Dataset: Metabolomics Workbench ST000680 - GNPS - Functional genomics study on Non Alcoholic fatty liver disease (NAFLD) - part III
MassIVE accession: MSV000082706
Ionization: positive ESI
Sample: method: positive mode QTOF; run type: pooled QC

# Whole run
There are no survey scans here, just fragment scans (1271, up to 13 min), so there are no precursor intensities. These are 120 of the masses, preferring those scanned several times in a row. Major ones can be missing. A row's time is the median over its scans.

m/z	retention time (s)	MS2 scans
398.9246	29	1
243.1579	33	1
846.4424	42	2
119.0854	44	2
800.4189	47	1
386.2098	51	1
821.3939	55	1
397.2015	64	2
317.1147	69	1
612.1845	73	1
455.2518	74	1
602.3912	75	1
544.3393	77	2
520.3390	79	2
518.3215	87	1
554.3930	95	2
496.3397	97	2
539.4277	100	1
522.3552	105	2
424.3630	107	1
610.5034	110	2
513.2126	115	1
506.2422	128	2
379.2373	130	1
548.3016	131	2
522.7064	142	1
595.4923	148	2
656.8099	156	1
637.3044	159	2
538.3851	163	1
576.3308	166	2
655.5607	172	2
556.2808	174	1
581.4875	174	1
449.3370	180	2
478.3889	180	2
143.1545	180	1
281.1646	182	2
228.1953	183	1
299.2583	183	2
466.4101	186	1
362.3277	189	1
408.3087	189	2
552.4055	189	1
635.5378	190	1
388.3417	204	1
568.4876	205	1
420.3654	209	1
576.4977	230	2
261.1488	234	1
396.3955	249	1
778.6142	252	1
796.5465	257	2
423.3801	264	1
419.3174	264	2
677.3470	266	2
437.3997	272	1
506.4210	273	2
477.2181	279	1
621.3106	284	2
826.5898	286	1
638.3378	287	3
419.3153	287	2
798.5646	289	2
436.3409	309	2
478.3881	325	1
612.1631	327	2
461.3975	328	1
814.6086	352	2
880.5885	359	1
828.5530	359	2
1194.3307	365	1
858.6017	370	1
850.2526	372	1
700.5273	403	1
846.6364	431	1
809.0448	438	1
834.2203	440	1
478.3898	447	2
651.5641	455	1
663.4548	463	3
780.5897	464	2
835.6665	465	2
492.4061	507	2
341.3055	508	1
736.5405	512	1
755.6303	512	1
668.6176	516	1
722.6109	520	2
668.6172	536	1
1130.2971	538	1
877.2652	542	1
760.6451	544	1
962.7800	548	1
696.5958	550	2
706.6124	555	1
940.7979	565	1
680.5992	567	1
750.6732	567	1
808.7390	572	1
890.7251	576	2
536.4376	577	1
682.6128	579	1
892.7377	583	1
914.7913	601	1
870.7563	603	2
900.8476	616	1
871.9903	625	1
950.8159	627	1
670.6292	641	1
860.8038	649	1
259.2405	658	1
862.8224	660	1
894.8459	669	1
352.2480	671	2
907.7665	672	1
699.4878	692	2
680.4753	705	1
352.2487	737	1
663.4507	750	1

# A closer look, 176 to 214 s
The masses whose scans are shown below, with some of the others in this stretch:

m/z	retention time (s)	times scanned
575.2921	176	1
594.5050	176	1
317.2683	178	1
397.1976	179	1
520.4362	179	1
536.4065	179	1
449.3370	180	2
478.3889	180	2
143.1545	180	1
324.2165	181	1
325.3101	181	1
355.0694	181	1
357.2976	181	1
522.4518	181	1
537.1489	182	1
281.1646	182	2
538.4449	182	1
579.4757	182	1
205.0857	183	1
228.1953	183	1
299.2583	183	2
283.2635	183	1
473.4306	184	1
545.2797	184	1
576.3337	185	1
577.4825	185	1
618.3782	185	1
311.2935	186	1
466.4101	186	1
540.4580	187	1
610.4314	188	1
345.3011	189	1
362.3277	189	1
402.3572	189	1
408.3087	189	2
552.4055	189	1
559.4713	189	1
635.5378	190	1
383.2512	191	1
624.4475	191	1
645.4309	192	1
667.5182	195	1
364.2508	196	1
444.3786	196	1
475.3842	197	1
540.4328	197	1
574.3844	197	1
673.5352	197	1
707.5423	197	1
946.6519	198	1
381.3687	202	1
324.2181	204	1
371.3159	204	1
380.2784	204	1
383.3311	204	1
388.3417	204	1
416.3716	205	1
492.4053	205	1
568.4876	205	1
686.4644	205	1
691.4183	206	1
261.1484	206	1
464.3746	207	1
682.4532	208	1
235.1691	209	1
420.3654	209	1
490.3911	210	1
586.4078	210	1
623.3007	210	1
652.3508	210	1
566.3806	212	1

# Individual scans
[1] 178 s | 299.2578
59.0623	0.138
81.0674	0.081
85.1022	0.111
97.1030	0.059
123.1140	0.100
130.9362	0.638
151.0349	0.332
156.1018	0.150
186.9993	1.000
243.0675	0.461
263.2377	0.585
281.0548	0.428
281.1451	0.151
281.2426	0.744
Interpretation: Ion formula C18H35O3+; adduct and structure open. A better scan would help confirm this. Some main peaks are unassigned, so the spectrum may be mixed.

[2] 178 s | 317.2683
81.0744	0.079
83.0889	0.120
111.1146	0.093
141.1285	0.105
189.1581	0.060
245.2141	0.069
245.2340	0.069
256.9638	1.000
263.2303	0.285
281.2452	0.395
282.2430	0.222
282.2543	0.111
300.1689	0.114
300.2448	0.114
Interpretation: Tentative composition C18H37O4+.

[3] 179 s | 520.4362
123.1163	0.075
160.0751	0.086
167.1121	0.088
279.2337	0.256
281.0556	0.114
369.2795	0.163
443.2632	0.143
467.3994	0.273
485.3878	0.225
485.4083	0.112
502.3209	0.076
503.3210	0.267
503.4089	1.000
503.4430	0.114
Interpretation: Precursor loses NH3 to 503.4089. By mass alone: 123.1163 C9H15+. Tentative formulas, best first: C32H58NO4+, score 0.49. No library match.

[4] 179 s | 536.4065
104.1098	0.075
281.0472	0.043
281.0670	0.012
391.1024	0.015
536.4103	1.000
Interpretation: Tentative composition C28H59NO6P+.

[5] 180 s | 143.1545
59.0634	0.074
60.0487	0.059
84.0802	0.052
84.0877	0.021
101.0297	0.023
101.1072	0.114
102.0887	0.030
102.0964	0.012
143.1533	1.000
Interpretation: C8H19N2+; most likely C8H18N2 as [M+H]+. No structure assigned.

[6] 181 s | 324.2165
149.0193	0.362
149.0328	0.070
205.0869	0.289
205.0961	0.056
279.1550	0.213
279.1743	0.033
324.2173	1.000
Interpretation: Tentative composition C18H30NO4+. A better scan would help confirm this.

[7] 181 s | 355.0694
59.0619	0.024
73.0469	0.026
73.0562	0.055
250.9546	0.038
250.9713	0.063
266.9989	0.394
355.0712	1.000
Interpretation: Likely siloxane background ion.

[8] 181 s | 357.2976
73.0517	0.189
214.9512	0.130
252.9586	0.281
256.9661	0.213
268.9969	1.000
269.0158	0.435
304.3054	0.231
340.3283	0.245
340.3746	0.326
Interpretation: Tentative composition C21H41O4+. A better scan would help confirm this.

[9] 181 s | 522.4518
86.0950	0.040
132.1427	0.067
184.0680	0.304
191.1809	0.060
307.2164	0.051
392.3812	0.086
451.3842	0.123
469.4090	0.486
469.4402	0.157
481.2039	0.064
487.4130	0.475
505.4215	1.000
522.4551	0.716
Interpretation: Precursor loses H2O + NH3 to 487.4130. Tentative formulas, best first: C32H60NO4+, score 0.81. Top candidate: [M+NH4]+ of C32H56O4. If C32H60NO4+: assigned product ions: 505.4215 C32H57O4+, 487.4130 C32H55O3+. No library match.

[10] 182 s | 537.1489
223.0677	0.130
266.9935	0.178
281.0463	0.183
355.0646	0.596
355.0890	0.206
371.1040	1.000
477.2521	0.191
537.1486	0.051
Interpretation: Likely siloxane background ion.

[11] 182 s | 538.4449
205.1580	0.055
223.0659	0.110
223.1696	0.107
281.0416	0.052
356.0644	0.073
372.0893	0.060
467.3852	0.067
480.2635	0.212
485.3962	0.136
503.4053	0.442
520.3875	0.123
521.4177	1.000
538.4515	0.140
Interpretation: Precursor loses NH3 to 521.4177, H2O + NH3 to 503.4053. Tentative formulas, best first: C30H61NNaO5+, score 0.11. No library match.

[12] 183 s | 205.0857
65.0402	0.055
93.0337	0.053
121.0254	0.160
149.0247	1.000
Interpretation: Tentative composition C12H13O3+. The call may need more than this one scan.

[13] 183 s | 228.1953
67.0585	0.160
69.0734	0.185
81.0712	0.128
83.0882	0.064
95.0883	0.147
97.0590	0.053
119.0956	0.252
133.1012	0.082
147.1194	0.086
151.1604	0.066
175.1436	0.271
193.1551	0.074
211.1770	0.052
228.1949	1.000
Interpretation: C13H26NO2+; most likely C13H25NO2 as [M+H]+. No structure assigned.

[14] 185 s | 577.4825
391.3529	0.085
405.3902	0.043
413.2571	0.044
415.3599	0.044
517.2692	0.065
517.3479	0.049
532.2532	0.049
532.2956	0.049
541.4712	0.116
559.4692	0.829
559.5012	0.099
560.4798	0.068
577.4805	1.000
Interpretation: Tentative composition C36H65O5+.
Fragment ions:
- 577.4805 = precursor
- 559.4692 = C36H63O4+
Structure candidates for C36H64O5 [M+H]+, most likely first:
- CC1CC(C)(C)C2CCC3(C)C(CCC4C5(C)CCC(C(C)C(O)CC(O)C(O)C(O)CO)C5CCC43C)C2(C)C1: 0.13
- none of these: 0.87

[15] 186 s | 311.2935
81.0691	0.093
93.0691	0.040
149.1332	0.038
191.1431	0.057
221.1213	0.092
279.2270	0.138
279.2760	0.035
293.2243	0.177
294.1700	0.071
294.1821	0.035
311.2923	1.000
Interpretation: By mass alone: 93.0691 C7H9+, 81.0691 C6H9+. No formula scored well. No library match.

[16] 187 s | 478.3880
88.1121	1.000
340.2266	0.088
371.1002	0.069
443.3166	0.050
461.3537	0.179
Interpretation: By mass alone: 88.1121 C5H14N+. Tentative formulas, best first: C29H52NO4+, score 0.43. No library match.

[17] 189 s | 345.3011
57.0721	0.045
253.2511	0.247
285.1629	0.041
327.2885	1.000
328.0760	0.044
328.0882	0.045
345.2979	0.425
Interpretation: C20H41O4+; most likely C20H40O4 as [M+H]+. No structure assigned. A better scan would help confirm this.
Fragment ions:
- 345.2979 = precursor
- 327.2885 = C20H39O3+
- 253.2511 = C17H33O+

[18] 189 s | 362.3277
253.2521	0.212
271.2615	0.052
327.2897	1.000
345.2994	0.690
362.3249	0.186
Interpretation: Appears at about the same time as scan 17, and together they fit one molecule, C20H40O4, as [M+H]+ there and [M+NH4]+ here. Probably MG 17:0, C20H40O4, as [M+NH4]+.
Fragment ions:
- 362.3249 = precursor
- 345.2994 = C20H41O4+
- 327.2897 = C20H39O3+
- 271.2615 = C17H35O2+
- 253.2521 = C17H33O+

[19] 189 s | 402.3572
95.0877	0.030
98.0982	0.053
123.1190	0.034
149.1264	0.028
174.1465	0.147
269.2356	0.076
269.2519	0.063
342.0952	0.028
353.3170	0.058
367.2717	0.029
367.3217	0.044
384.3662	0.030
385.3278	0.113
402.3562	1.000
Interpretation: Tentative composition C23H48NO4+.

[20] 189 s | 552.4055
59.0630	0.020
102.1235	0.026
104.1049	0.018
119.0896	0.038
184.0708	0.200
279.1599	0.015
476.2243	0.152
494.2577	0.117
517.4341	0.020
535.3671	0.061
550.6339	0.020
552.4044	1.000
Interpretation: Tentative composition C28H59NO7P+. A better scan would help confirm this.

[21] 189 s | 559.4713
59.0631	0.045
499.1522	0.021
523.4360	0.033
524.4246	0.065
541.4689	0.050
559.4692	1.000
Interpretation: Tentative composition C36H63O4+. Another ion of the same compound would help confirm this.

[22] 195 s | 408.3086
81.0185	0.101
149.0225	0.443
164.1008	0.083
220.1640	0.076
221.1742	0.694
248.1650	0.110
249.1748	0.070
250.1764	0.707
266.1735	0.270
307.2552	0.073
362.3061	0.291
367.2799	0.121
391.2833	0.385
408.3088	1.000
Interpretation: Tentative composition C24H42NO4+. A better scan would help confirm this.
Fragment ions:
- 408.3088 = precursor
- 391.2833 = C24H39O4+
- 362.3061 = C23H40NO2+
- 266.1735 = C15H24NO3+
- 248.1650 = C15H22NO2+
- 221.1742 = C11H25O4+
- 149.0225 = C8H5O3+

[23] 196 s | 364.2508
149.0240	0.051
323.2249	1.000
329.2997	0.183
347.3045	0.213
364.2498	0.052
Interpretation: Tentative formulas, best first: C18H38NO4S+, score 0.17. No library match.

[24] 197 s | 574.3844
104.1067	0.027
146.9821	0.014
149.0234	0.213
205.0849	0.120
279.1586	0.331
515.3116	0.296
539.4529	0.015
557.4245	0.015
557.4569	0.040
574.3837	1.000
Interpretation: C28H58NNaO7P+; most likely C28H58NO7P as [M+Na]+. No structure assigned.
Fragment ions:
- 574.3837 = precursor
- 515.3116 = C25H49NaO7P+
- 279.1586 = C16H23O4+
- 205.0849 = C12H13O3+
- 149.0234 = C8H5O3+
- 146.9821 = C2H5NaO4P+
- 104.1067 = C5H14NO+

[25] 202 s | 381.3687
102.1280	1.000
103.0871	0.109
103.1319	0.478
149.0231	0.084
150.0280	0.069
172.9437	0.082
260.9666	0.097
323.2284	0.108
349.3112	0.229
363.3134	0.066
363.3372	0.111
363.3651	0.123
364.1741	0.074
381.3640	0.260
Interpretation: By mass alone: 103.0871 C4H11N2O+, 102.1280 C6H16N+. No formula scored well. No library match.

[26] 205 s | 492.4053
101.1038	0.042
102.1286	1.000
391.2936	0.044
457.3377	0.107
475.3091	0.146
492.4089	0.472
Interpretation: Tentative composition C30H54NO4+. A better scan would help confirm this.

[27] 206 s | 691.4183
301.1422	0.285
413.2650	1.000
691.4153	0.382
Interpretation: Ion formula C40H60NaO8+; adduct and structure open. A better scan would help confirm this.
Fragment ions:
- 691.4153 = precursor
- 413.2650 = C24H38NaO4+

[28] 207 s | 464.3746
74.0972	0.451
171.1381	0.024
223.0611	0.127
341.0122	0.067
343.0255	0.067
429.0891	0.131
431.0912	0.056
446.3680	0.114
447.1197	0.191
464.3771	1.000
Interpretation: By mass alone: 171.1381 C10H19O2+, 74.0972 C4H12N+. No formula scored well. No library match.

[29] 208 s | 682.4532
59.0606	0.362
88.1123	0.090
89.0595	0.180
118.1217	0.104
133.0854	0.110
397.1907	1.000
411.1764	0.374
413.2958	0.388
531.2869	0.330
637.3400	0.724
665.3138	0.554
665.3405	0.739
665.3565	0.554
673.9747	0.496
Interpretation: By mass alone: 118.1217 C6H16NO+, 89.0595 C4H9O2+, 88.1123 C5H14N+, 59.0606 C2H7N2+. Possible markers: 89.0595 (polyethylene glycol unit). No formula scored well. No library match.

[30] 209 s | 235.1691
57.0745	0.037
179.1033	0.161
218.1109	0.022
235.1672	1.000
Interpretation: Tentative composition C15H23O2+. A better scan would help confirm this.

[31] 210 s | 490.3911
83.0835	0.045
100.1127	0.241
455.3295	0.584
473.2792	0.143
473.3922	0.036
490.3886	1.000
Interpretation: Tentative composition C30H52NO4+.

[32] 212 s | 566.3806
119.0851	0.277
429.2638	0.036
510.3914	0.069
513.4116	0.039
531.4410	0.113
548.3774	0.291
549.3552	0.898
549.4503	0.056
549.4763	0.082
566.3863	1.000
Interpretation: Precursor loses NH3 to 549.3552. By mass alone: 119.0851 C9H11+. No formula scored well. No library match.

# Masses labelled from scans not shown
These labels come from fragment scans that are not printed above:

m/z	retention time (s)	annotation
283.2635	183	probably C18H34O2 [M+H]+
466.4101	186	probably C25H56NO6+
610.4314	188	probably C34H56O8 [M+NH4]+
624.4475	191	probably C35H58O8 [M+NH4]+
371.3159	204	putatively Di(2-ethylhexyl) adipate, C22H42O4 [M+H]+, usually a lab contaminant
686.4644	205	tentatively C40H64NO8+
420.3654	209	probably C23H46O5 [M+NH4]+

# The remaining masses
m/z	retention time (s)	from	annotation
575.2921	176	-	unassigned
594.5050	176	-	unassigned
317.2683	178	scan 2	tentatively C18H37O4+
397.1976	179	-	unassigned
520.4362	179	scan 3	unassigned
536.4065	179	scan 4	tentatively C28H59NO6P+
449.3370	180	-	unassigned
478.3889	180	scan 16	unassigned
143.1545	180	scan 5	probably C8H18N2 [M+H]+
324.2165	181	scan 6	tentatively C18H30NO4+
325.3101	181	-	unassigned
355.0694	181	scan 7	probably a siloxane background ion
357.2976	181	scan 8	tentatively C21H41O4+
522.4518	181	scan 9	unassigned
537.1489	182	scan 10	probably a siloxane background ion
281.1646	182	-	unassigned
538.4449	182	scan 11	unassigned
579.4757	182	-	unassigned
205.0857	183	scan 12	tentatively C12H13O3+
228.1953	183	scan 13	probably C13H25NO2 [M+H]+
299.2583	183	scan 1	probably C18H35O3+ (the spectrum may be mixed)
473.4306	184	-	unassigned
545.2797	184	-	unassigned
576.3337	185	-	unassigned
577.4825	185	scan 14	tentatively C36H65O5+
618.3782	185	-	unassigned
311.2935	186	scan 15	unassigned
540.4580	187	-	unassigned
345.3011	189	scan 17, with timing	probably [M+H]+ of the molecule that gives 362.3277 (likely MG 17:0)
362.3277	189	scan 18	likely MG 17:0, C20H40O4 [M+NH4]+
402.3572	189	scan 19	tentatively C23H48NO4+
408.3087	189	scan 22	tentatively C24H42NO4+
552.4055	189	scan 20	tentatively C28H59NO7P+
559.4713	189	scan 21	tentatively C36H63O4+
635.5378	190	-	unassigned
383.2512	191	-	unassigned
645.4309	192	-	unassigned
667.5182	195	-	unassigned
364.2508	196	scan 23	unassigned
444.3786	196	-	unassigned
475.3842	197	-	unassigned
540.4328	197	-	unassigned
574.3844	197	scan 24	probably C28H58NO7P [M+Na]+
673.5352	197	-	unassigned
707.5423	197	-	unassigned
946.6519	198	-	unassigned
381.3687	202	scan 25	unassigned
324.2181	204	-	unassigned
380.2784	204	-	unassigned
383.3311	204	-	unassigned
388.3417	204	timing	probably [M+NH4]+ of the molecule that gives 371.3159 (putatively Di(2-ethylhexyl) adipate), usually a lab contaminant
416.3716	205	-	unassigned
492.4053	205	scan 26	tentatively C30H54NO4+
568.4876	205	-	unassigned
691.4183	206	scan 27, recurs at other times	probably C40H60NaO8+ (perhaps background, or a peak's tail)
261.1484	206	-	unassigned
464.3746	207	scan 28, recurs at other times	unassigned (perhaps background, or a peak's tail)
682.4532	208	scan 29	unassigned
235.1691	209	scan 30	tentatively C15H23O2+
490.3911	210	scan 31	tentatively C30H52NO4+
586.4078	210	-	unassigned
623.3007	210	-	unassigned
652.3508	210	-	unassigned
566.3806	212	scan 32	unassigned

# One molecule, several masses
- At 189 s, 2 masses probably come from one molecule, likely MG 17:0 (C20H40O4): 362.3277 [M+NH4]+ and 345.3011 [M+H]+.
- At 204 s, 2 masses probably come from one molecule, putatively Di(2-ethylhexyl) adipate (C22H42O4), usually a lab contaminant: 371.3159 [M+H]+ and 388.3417 [M+NH4]+.